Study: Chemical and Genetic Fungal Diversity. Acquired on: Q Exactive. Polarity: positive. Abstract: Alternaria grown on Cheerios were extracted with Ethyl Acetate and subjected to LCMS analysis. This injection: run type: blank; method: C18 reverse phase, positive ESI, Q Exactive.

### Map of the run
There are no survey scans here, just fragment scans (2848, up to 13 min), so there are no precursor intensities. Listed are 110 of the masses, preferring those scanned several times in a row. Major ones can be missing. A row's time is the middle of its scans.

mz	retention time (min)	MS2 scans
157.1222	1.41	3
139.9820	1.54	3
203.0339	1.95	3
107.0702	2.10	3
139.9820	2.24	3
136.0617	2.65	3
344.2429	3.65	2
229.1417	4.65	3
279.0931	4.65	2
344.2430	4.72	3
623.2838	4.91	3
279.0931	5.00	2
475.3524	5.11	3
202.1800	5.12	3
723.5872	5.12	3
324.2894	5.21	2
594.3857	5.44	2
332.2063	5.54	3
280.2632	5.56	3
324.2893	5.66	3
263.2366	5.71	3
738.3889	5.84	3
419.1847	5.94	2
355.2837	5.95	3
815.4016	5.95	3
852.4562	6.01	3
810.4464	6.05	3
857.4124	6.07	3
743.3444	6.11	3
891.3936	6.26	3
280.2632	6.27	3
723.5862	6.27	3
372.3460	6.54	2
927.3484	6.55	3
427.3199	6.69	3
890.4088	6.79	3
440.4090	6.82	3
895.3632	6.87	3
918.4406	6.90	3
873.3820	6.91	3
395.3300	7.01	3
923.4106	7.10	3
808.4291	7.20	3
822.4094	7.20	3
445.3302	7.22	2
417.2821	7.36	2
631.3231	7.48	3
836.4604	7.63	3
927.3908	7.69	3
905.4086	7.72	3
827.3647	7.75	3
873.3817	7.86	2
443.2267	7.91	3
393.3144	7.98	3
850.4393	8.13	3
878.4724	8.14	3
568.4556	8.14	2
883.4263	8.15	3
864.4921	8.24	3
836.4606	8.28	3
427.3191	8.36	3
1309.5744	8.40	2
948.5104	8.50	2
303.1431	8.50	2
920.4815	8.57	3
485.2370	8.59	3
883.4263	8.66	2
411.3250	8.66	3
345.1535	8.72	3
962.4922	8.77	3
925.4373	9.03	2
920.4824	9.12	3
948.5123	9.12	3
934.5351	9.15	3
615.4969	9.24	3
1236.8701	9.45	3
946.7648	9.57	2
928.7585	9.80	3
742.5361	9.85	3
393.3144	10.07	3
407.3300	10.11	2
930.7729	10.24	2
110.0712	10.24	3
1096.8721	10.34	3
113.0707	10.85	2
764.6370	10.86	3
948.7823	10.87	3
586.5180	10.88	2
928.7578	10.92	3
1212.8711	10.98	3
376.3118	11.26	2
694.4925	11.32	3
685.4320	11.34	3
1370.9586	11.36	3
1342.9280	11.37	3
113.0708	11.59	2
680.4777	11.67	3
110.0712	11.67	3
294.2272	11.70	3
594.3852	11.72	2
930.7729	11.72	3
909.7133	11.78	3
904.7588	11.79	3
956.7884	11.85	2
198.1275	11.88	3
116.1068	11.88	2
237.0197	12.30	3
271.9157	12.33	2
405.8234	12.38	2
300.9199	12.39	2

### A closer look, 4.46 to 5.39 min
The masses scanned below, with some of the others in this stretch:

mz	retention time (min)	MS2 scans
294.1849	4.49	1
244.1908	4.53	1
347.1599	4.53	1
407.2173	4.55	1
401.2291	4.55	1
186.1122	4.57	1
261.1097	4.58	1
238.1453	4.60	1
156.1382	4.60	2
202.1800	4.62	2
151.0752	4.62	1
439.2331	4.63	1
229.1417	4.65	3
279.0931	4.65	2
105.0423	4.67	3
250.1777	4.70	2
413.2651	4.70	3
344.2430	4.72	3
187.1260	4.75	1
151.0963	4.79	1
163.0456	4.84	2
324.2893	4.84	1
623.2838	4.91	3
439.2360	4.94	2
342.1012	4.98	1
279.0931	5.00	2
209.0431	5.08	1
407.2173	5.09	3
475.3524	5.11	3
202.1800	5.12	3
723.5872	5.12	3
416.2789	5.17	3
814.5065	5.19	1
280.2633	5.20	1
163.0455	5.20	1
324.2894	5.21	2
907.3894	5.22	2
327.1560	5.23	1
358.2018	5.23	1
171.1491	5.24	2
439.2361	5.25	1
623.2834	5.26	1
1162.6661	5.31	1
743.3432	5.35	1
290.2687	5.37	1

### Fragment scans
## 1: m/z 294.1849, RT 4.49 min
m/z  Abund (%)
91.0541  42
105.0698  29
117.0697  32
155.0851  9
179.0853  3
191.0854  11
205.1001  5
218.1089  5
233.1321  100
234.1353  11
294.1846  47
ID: The ion is C20H24NO+. Confidence 1.00. Likely class: Dibenzocycloheptenes.
Peak formulas, by exact mass:
  91.0541 = C7H7+
  105.0698 = C8H9+ (loss of C12H15NO)
  117.0697 = C9H9+ (loss of C11H15NO)
  155.0851 = C12H11+ (loss of C8H13NO)
  191.0854 = C15H11+ (loss of C5H13NO)
  205.1001 = C16H13+ (loss of C4H11NO)
  233.1321 = C18H17+ (loss of C2H7NO)
  294.1846 = C20H24NO+ precursor

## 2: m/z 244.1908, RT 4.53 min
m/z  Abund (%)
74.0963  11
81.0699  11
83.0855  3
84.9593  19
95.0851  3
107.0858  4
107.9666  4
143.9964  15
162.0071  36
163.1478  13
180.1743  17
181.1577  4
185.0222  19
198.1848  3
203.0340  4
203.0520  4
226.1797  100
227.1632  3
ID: [M+H]+ of C13H25NO3; a weak lead is N-Undecanoylglycine, CCCCCCCCCCC(=O)NCC(=O)O or something close to it. Confidence 0.68.
Peak formulas, by exact mass:
  74.0963 = C4H12N+ (loss of C9H14O3)
  81.0699 = C6H9+ (loss of C7H17NO3)
  107.0858 = C8H11+
  163.1478 = C12H19+
  180.1743 = C12H22N+ (loss of CH2O2 + H2O)
  181.1577 = C12H21O+ (loss of CH5NO2)
  226.1797 = C13H24NO2+ (loss of H2O)

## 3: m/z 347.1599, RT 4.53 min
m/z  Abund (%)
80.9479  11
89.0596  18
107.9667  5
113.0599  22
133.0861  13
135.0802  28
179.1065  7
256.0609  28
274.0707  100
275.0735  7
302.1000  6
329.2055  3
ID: Ion formula probably C18H23N2O5+. A better scan would help confirm this. Confidence 0.80.
Peak formulas, by exact mass:
  113.0599 = C6H9O2+
  135.0802 = C9H11O+
  179.1065 = C11H15O2+ (loss of C7H8N2O3)
  274.0707 = C14H12NO5+ (loss of C4H11N)

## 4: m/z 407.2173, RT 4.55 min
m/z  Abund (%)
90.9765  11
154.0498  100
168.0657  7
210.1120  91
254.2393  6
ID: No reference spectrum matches. Formula candidates: C21H31N2O6+, score 0.32. Fragments with one fitting formula: 168.0657 C8H10NO3+, 154.0498 C7H8NO3+.

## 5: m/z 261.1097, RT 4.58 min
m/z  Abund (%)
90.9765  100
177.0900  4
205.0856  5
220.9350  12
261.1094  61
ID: The ion is C13H18NaO4+. Another ion of the same compound would help confirm this.

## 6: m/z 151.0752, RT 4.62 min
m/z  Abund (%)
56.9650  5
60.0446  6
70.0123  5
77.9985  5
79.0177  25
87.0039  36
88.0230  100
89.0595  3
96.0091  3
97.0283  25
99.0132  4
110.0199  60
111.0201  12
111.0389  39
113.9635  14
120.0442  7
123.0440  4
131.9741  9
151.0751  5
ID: The ion is C9H11O2+. A better scan would help confirm this. Much of the strong signal is not assigned to this ion.

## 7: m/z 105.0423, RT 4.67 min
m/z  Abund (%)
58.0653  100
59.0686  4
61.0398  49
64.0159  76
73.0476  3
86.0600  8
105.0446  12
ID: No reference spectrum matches. Formula: undetermined.

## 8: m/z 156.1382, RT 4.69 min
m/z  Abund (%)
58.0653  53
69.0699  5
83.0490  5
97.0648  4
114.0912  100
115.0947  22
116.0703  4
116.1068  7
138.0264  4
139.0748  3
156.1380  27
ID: Ion C9H18NO+, likely [M+H]+ of C9H17NO; structure open. Confidence 0.80.
Peak formulas, by exact mass:
  58.0653 = C3H8N+ (loss of C6H10O)
  69.0699 = C5H9+ (loss of C4H9NO)
  83.0490 = C5H7O+ (loss of C4H11N)
  97.0648 = C6H9O+ (loss of C3H9N)
  114.0912 = C6H12NO+ (loss of C3H6)
  116.1068 = C6H14NO+ (loss of C3H4)
  156.1380 = C9H18NO+ precursor

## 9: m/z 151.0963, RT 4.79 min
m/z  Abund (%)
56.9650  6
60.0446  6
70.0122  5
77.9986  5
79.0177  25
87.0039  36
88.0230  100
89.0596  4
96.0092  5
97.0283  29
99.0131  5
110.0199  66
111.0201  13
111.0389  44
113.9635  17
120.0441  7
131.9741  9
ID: Ion formula probably C6H15O4+. Much of the strong signal is not assigned to this ion.

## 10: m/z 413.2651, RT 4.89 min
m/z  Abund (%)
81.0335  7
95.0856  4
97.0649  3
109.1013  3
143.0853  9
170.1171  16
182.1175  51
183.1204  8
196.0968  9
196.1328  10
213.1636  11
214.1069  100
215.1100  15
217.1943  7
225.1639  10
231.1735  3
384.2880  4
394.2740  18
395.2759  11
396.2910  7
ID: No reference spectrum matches. Formula: undetermined. Fragments with one fitting formula: 170.1171 C9H16NO2+, 143.0853 C11H11+, 81.0335 C5H5O+.

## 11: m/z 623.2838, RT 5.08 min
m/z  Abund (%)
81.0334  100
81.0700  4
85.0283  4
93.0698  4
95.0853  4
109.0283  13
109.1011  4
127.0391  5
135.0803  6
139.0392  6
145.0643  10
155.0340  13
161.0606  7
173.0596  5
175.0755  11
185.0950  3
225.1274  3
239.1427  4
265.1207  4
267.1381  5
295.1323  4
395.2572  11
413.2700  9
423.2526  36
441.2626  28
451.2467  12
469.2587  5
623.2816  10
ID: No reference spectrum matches. Formula candidates: C35H43O10+, score 0.70. If right, neutral C35H42O10, [M+H]+. If C35H43O10+: assigned product ions: 469.2587 C28H37O6+, 451.2467 C28H35O5+, 441.2626 C27H37O5+, 423.2526 C27H35O4+, 395.2572 C26H35O3+, 267.1381 C18H19O2+, 175.0755 C11H11O2+, 173.0596 C11H9O2+, 155.0340 C7H7O4+, 145.0643 C10H9O+, 139.0392 C7H7O3+, 135.0803 C9H11O+, 127.0391 C6H7O3+, 109.1011 C8H13+, 109.0283 C6H5O2+, 93.0698 C7H9+, 85.0283 C4H5O2+, 81.0700 C6H9+, 81.0334 C5H5O+.

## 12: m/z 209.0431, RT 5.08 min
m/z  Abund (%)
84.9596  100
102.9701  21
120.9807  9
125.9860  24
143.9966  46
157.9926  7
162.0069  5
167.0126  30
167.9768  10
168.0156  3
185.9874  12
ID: Reads as inorganic or metal-containing ion. Confidence 0.80.

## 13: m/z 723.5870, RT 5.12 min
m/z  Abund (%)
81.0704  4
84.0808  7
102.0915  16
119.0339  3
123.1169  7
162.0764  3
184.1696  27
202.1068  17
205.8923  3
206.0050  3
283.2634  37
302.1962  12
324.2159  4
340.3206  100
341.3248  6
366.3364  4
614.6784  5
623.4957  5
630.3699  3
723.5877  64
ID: Ion formula probably C42H79N2O7+. Confidence 0.62.
Peak formulas, by exact mass:
  81.0704 = C6H9+
  84.0808 = C5H10N+
  102.0915 = C5H12NO+
  123.1169 = C9H15+
  184.1696 = C11H22NO+
  202.1068 = C9H16NO4+
  283.2634 = C18H35O2+
  302.1962 = C15H28NO5+
  340.3206 = C21H42NO2+
  723.5877 = C42H79N2O7+ precursor

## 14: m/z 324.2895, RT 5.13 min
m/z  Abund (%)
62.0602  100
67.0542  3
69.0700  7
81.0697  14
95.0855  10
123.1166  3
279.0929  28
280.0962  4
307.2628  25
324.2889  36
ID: Lipid: NAE 18:2 (C20H37NO2, [M+H]+). Double-bond position and branching are not determined.
Peak formulas, by exact mass:
  62.0602 = C2H8NO+
  69.0700 = C5H9+
  81.0697 = C6H9+
  95.0855 = C7H11+
  307.2628 = C20H35O2+ (loss of NH3)
  324.2889 = C20H38NO2+ precursor

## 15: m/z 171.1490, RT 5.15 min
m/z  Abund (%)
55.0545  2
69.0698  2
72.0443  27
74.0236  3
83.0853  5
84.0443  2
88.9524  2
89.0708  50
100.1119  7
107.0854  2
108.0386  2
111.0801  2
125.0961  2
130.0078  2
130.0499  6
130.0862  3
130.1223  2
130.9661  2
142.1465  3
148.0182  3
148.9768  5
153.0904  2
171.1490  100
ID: Ion C9H19N2O+, likely [M+H]+ of C9H18N2O; structure open. Confidence 0.90.
Peak formulas, by exact mass:
  72.0443 = C3H6NO+ (loss of C6H13N)
  83.0853 = C6H11+ (loss of C3H8N2O)
  84.0443 = C4H6NO+ (loss of C5H13N)
  89.0708 = C3H9N2O+ (loss of C6H10)
  100.1119 = C6H14N+ (loss of C3H5NO)
  107.0854 = C8H11+
  171.1490 = C9H19N2O+ precursor
Structure candidates for C9H18N2O [M+H]+, most likely first:
  3-Cyclohexyl-1,1-dimethylurea, CN(C)C(=O)NC1CCCCC1 0.14
  other 0.86

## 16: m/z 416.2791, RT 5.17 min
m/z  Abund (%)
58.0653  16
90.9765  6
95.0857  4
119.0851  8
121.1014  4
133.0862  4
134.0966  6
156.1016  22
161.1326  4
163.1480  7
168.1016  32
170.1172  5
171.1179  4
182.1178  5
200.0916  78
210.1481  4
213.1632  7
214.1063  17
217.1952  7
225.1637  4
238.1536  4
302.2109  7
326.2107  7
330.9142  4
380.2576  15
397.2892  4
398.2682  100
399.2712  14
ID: Ion C25H38NO4+, likely [M+H]+ of C25H37NO4; structure open. Confidence 0.96.
Peak formulas, by exact mass:
  58.0653 = C3H8N+
  119.0851 = C9H11+
  134.0966 = C9H12N+
  156.1016 = C8H14NO2+
  161.1326 = C12H17+
  163.1480 = C12H19+
  168.1016 = C9H14NO2+
  170.1172 = C9H16NO2+
  182.1178 = C10H16NO2+
  200.0916 = C9H14NO4+
  210.1481 = C12H20NO2+
  213.1632 = C16H21+
  214.1063 = C10H16NO4+
  217.1952 = C16H25+ (loss of C9H13NO4)
  225.1637 = C17H21+ (loss of C8H17NO4)
  302.2109 = C19H28NO2+ (loss of C6H10O2)
  326.2107 = C21H28NO2+ (loss of C4H10O2)
  380.2576 = C25H34NO2+ (loss of 2 H2O)
  398.2682 = C25H36NO3+ (loss of H2O)
Structure candidates for C25H37NO4 [M+H]+, most likely first:
  CC1CC(C)C2C(C=CC(C3(C)OC3C)C2C(=O)C2=C(O)C(C(C)C)N(C)C2=O)C1 0.30
  other 0.70

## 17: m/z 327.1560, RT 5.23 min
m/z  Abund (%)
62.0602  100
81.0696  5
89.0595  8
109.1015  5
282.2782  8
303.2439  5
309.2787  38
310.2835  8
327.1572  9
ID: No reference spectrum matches. Formula: undetermined. Fragments with one fitting formula: 109.1015 C8H13+, 89.0595 C4H9O2+, 81.0696 C6H9+, 62.0602 C2H8NO+.

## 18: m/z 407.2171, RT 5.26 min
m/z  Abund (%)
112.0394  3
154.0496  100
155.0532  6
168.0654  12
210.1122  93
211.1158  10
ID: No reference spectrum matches. Formula: undetermined. Fragments with one fitting formula: 168.0654 C8H10NO3+, 154.0496 C7H8NO3+.

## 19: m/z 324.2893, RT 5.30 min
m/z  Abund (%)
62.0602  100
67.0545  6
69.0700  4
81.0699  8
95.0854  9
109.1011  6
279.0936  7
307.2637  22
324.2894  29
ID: [M+H]+ of NAE 18:2, C20H37NO2. Confidence 0.94.
Peak formulas, by exact mass:
  62.0602 = C2H8NO+
  67.0545 = C5H7+
  69.0700 = C5H9+
  81.0699 = C6H9+
  95.0854 = C7H11+
  109.1011 = C8H13+
  307.2637 = C20H35O2+ (loss of NH3)
  324.2894 = C20H38NO2+ precursor

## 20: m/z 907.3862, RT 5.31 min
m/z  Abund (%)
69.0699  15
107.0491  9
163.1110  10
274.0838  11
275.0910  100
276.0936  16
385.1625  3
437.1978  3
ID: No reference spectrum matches. Formula: undetermined. Fragments with one fitting formula: 107.0491 C7H7O+, 69.0699 C5H9+.

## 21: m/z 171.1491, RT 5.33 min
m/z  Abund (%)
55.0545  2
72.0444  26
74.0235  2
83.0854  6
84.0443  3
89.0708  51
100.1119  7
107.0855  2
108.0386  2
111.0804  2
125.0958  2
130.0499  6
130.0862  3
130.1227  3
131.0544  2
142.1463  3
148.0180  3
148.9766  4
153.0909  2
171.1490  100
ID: Ion C9H19N2O+, likely [M+H]+ of C9H18N2O; structure open. Confidence 0.90.
Peak formulas, by exact mass:
  55.0545 = C4H7+ (loss of C5H12N2O)
  72.0444 = C3H6NO+ (loss of C6H13N)
  83.0854 = C6H11+ (loss of C3H8N2O)
  84.0443 = C4H6NO+ (loss of C5H13N)
  89.0708 = C3H9N2O+ (loss of C6H10)
  100.1119 = C6H14N+ (loss of C3H5NO)
  107.0855 = C8H11+
  111.0804 = C7H11O+ (loss of C2H8N2)
  130.1227 = C7H16NO+ (loss of C2H3N)
  171.1490 = C9H19N2O+ precursor
Structure candidates for C9H18N2O [M+H]+, most likely first:
  3-Cyclohexyl-1,1-dimethylurea, CN(C)C(=O)NC1CCCCC1 0.14
  other 0.86

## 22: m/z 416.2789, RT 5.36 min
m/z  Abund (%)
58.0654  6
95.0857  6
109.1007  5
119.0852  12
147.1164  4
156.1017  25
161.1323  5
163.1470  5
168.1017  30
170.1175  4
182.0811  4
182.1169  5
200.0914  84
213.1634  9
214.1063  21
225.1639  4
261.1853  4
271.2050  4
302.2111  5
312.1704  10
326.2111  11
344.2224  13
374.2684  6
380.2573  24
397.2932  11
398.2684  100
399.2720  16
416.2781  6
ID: Level 3: related to the [M+H]+ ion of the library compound, CCC(C)c1c(O)c(C(=O)C2C3C(C)CC(C)CC3C=CC2C2(C)OC2C)c(O)n1C, with -CH2 (-14.0157 Da). Likely C25H37NO4, observed as [M+H]+. The formula is firmer than the structure.
Peak formulas, by exact mass:
  95.0857 = C7H11+
  109.1007 = C8H13+
  119.0852 = C9H11+
  147.1164 = C11H15+
  156.1017 = C8H14NO2+
  161.1323 = C12H17+
  163.1470 = C12H19+
  168.1017 = C9H14NO2+
  170.1175 = C9H16NO2+
  182.0811 = C9H12NO3+
  182.1169 = C10H16NO2+
  200.0914 = C9H14NO4+
  213.1634 = C16H21+
  214.1063 = C10H16NO4+
  225.1639 = C17H21+ (loss of C8H17NO4)
  261.1853 = C17H25O2+ (loss of C8H13NO2)
  302.2111 = C19H28NO2+ (loss of C6H10O2)
  326.2111 = C21H28NO2+ (loss of C4H10O2)
  344.2224 = C21H30NO3+ (loss of C4H8O)
  374.2684 = C23H36NO3+ (loss of C2H2O)
  380.2573 = C25H34NO2+ (loss of 2 H2O)
  398.2684 = C25H36NO3+ (loss of H2O)
  416.2781 = C25H38NO4+ precursor

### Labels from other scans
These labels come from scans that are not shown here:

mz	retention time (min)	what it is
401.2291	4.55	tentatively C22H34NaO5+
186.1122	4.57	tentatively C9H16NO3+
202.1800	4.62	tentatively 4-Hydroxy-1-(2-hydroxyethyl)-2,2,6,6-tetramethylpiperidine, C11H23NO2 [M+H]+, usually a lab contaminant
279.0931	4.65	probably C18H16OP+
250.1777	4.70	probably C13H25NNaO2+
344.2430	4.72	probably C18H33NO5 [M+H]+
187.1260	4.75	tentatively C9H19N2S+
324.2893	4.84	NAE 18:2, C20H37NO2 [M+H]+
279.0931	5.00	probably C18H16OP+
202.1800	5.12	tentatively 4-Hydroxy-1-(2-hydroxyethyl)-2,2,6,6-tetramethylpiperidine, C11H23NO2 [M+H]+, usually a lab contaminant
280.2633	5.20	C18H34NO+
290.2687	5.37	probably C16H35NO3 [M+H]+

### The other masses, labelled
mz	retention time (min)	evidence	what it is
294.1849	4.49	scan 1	C20H24NO+
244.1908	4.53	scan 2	tentatively N-Undecanoylglycine or an isomer, C13H25NO3 [M+H]+
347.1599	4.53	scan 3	tentatively C18H23N2O5+
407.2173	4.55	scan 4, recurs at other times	unknown (perhaps background, or a peak's tail)
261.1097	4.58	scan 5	probably C13H18NaO4+
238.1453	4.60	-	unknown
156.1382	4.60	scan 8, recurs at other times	probably C9H17NO [M+H]+ (perhaps background, or a peak's tail)
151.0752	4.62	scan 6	probably C9H11O2+ (the spectrum may be mixed)
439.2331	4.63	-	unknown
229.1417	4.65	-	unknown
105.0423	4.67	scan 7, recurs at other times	unknown (perhaps background, or a peak's tail)
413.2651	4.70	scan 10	unknown
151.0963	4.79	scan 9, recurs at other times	tentatively C6H15O4+ (the spectrum may be mixed) (perhaps background, or a peak's tail)
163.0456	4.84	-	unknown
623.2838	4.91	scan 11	unknown
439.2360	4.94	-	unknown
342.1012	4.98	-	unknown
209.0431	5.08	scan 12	probably an inorganic or metal-containing ion
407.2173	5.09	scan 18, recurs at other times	unknown (perhaps background, or a peak's tail)
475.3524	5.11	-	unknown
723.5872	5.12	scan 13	tentatively C42H79N2O7+
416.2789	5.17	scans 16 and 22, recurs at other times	probably C25H37NO4 [M+H]+ (perhaps background, or a peak's tail)
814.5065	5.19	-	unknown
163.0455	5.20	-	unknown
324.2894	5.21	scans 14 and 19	NAE 18:2, C20H37NO2 [M+H]+
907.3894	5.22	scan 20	unknown
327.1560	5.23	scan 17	unknown
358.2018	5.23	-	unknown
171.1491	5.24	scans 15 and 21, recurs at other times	probably C9H18N2O [M+H]+ (perhaps background, or a peak's tail)
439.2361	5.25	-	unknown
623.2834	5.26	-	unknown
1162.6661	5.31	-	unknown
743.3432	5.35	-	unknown